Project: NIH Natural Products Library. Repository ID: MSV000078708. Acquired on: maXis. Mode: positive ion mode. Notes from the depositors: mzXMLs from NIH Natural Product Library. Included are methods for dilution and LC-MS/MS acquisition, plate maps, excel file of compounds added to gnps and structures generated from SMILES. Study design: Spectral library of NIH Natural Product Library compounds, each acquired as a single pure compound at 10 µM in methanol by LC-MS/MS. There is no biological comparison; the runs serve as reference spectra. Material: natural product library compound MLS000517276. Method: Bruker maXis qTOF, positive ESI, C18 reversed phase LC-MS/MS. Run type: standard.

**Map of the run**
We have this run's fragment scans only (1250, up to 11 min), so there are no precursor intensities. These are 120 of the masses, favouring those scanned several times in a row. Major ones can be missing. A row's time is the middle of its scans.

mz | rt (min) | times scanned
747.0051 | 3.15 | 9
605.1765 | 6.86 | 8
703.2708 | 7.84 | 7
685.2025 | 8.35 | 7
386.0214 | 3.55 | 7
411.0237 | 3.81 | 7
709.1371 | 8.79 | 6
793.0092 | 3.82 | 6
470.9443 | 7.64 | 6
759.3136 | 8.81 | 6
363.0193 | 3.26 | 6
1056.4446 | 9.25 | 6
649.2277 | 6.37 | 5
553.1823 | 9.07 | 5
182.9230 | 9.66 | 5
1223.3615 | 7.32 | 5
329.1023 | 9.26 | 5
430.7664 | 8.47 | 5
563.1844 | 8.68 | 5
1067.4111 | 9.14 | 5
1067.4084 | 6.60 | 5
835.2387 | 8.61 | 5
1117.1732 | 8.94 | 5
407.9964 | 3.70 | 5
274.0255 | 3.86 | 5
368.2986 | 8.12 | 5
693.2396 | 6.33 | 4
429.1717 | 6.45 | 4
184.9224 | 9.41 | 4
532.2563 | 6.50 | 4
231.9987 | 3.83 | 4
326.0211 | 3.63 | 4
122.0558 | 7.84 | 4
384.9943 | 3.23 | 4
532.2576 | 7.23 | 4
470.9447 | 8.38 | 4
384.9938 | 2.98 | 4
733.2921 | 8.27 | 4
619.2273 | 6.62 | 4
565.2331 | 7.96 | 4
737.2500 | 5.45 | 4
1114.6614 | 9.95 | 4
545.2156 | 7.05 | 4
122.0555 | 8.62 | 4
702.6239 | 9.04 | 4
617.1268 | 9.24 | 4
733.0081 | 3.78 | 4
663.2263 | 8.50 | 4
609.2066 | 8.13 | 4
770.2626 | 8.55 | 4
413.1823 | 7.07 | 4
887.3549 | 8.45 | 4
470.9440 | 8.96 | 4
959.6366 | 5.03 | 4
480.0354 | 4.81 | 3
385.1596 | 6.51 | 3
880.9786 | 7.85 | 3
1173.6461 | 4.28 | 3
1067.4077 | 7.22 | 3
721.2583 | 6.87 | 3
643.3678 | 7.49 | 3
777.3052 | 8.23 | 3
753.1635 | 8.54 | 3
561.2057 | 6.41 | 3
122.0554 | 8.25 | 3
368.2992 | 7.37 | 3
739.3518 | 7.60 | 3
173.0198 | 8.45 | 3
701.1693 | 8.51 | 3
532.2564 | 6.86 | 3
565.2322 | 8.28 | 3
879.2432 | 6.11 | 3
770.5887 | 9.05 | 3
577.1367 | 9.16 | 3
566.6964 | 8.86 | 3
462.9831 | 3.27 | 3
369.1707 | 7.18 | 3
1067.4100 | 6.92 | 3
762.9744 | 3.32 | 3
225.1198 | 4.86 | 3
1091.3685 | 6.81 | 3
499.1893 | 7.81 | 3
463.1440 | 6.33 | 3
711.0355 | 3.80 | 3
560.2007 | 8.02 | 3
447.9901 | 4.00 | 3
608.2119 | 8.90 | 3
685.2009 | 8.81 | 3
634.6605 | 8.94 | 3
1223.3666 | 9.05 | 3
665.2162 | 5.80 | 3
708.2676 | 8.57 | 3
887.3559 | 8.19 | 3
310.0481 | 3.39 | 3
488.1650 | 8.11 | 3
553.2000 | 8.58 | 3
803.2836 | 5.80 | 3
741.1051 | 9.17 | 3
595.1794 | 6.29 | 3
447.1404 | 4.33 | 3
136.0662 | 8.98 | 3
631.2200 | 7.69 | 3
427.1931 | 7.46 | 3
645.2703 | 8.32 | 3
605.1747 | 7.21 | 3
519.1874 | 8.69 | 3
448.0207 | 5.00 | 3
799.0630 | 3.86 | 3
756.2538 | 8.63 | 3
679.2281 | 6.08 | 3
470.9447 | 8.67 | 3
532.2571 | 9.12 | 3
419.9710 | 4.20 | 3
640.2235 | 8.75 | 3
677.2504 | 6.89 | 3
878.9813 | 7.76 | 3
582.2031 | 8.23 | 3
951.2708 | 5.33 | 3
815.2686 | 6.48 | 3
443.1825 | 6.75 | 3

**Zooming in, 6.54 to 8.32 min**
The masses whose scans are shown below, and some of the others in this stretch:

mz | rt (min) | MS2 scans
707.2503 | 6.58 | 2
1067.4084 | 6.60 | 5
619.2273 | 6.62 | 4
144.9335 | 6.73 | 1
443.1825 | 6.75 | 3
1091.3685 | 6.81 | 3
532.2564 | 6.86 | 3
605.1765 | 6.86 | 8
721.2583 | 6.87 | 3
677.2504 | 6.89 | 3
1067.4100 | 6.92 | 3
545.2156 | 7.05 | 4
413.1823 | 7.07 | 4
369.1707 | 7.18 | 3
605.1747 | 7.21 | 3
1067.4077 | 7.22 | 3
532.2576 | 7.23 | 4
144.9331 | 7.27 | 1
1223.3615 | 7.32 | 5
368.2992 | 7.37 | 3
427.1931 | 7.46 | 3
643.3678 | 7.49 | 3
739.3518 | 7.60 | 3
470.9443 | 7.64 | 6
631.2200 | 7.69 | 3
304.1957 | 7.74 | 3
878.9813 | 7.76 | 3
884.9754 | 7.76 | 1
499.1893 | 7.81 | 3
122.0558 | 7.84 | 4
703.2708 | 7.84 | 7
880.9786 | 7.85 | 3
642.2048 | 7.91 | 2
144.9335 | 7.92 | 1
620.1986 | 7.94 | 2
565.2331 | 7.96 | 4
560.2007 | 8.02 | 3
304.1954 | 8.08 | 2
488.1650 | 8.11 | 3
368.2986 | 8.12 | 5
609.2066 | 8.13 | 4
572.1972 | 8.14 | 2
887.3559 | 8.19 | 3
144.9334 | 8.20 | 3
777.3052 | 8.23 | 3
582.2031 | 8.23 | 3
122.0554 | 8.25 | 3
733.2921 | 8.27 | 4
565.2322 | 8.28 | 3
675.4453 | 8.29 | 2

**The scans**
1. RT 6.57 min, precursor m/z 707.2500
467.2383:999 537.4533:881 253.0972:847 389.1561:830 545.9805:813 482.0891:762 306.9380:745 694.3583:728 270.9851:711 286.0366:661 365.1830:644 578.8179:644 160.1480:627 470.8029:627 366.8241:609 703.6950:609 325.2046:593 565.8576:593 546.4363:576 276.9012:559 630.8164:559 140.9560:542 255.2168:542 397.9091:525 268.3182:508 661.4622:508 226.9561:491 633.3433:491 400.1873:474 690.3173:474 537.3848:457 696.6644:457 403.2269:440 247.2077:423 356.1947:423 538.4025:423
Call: Best ion formula, uncertain: C32H44NaO16+.

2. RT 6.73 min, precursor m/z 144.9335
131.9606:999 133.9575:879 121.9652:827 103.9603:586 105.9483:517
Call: Likely inorganic or metal-containing ion.

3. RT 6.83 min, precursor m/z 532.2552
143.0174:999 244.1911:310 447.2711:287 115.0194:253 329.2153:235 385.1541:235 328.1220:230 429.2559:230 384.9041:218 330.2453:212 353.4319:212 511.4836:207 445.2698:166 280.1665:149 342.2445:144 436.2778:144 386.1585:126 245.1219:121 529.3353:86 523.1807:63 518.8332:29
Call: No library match. Candidate ion formulas, none certain: C25H42NO9S+, score 0.11.

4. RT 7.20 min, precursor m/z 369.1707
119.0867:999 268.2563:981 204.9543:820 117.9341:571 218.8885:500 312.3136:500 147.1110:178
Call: [M+H-H2O]+ of C22H26O6; a weak lead is Tofogliflozin, CCc1ccc(Cc2ccc3c(c2)C2(OC3)OC(CO)C(O)C(O)C2O)cc1 or something close to it.

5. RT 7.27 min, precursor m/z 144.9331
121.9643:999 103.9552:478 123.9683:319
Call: Likely inorganic or metal-containing ion.

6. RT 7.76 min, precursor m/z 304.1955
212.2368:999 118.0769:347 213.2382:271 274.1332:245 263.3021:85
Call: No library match. Candidate ion formulas, none certain: C15H30NO3S+, score 0.14.

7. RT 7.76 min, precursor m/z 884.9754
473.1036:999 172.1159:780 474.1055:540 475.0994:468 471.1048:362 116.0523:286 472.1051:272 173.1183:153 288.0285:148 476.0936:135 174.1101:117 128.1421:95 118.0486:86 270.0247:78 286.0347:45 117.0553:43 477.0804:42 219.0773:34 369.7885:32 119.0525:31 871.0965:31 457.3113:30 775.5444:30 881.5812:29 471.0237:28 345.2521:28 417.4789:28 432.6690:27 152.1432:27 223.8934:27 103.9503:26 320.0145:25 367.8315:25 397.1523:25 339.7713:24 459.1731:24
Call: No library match. No formula scored well.

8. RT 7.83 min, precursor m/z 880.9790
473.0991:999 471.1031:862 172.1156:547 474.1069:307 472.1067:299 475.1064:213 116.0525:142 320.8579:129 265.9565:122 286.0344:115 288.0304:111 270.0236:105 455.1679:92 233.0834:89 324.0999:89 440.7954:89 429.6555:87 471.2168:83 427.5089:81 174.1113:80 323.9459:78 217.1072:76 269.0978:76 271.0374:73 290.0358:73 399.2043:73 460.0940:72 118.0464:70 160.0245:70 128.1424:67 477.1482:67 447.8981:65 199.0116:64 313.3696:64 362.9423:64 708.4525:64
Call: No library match. No formula scored well.

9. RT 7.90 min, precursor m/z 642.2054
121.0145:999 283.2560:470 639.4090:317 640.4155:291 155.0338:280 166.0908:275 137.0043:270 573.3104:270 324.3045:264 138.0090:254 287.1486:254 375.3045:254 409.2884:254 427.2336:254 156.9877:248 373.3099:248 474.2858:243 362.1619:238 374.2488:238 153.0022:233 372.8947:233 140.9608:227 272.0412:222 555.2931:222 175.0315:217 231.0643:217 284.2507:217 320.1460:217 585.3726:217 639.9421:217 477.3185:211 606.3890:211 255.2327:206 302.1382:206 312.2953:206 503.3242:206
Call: Best ion formula, uncertain: C28H36NO16+. This scan alone may not settle the call.

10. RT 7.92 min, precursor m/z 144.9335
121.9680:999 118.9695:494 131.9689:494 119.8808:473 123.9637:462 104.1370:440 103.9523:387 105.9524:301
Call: Likely inorganic or metal-containing ion. This scan alone may not settle the call.

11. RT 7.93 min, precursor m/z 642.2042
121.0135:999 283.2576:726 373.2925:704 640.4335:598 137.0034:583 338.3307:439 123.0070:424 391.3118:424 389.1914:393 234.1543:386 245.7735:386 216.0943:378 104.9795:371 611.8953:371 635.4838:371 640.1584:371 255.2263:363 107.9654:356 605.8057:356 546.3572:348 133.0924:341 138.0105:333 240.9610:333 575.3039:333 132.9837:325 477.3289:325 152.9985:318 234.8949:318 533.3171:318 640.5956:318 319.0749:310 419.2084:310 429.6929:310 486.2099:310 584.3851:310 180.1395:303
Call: Best ion formula, uncertain: C28H36NO16+. This scan alone may not settle the call.

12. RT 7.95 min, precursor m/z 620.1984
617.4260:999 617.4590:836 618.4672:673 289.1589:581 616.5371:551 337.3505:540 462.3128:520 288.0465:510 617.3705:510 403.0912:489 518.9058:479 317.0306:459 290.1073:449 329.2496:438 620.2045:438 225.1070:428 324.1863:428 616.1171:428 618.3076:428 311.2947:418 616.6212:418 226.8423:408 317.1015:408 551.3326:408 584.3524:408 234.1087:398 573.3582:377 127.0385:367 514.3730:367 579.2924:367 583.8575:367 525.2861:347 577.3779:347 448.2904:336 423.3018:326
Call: Best ion formula, uncertain: C27H35NNaO14+. This ion alone may not settle the call.

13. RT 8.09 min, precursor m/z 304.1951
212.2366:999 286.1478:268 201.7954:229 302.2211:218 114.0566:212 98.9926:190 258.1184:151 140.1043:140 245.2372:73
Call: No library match. Candidate ion formulas, none certain: C15H30NO3S+, score 0.08.

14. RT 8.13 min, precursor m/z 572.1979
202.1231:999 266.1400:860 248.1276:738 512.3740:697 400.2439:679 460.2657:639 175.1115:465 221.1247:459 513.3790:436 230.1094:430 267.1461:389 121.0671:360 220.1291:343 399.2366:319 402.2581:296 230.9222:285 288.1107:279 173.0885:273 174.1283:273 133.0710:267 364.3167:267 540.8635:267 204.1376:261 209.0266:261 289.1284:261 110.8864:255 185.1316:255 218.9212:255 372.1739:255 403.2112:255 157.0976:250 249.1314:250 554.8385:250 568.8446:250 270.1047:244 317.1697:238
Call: Best ion formula, uncertain: C25H34NO14+. This scan alone may not settle the call.

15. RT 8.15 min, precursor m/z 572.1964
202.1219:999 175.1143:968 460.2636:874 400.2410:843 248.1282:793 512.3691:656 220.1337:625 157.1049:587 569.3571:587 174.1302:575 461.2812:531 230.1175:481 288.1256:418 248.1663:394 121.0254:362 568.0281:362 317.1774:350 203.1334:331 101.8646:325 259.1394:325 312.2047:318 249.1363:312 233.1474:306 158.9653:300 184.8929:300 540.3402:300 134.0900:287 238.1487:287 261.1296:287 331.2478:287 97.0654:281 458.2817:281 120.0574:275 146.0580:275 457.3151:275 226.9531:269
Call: Best ion formula, uncertain: C25H34NO14+. This scan alone may not settle the call.

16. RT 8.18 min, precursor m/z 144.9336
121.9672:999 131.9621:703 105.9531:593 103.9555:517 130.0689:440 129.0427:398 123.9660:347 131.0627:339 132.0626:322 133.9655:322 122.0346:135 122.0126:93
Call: Likely inorganic or metal-containing ion.

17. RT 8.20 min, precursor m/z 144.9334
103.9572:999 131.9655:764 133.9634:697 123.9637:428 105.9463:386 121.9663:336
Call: Likely inorganic or metal-containing ion.

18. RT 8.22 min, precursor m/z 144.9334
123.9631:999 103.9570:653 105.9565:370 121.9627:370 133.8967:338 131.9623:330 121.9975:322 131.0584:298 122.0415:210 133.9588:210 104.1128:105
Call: Likely inorganic or metal-containing ion.

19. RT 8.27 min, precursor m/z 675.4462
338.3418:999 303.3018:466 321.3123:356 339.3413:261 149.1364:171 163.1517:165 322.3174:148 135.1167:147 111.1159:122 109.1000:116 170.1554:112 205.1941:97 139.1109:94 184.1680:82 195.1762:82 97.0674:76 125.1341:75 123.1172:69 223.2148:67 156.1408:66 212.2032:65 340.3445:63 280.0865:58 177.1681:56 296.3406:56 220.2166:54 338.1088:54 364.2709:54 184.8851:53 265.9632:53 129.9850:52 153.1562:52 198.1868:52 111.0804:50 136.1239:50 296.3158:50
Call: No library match. No formula scored well.

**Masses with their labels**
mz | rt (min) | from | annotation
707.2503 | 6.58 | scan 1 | tentatively C32H44NaO16+
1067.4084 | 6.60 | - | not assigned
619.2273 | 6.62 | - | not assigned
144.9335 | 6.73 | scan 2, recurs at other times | probably an inorganic or metal-containing ion (perhaps background, or a peak's tail)
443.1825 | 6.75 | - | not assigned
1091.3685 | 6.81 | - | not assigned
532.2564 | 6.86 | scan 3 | not assigned
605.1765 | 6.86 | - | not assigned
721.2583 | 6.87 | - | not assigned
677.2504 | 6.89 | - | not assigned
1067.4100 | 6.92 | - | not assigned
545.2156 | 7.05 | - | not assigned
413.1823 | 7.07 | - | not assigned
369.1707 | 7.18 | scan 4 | tentatively Tofogliflozin or an isomer, C22H26O6 [M+H-H2O]+
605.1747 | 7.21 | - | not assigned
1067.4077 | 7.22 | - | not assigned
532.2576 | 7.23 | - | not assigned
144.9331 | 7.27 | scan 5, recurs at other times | probably an inorganic or metal-containing ion (perhaps background, or a peak's tail)
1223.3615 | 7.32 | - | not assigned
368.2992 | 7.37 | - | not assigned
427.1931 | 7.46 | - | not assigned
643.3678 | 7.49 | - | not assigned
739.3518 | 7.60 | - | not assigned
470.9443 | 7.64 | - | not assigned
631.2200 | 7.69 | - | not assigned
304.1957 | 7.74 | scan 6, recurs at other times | not assigned (perhaps background, or a peak's tail)
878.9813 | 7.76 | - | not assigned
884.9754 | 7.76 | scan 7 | not assigned
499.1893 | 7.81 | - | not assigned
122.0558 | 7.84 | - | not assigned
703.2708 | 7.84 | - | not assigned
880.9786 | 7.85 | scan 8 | not assigned
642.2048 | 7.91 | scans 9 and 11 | tentatively C28H36NO16+
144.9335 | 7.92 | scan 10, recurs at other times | probably an inorganic or metal-containing ion (perhaps background, or a peak's tail)
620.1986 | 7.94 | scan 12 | tentatively C27H35NNaO14+
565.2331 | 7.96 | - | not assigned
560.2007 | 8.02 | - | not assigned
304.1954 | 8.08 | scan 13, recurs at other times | not assigned (perhaps background, or a peak's tail)
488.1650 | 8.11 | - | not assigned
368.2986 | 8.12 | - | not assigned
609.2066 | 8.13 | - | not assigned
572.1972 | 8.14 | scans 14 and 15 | tentatively C25H34NO14+
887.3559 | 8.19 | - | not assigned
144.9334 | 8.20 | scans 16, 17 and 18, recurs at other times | probably an inorganic or metal-containing ion (perhaps background, or a peak's tail)
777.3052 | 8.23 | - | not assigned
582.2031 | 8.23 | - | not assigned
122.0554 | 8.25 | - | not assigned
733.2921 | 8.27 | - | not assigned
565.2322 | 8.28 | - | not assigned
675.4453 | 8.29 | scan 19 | not assigned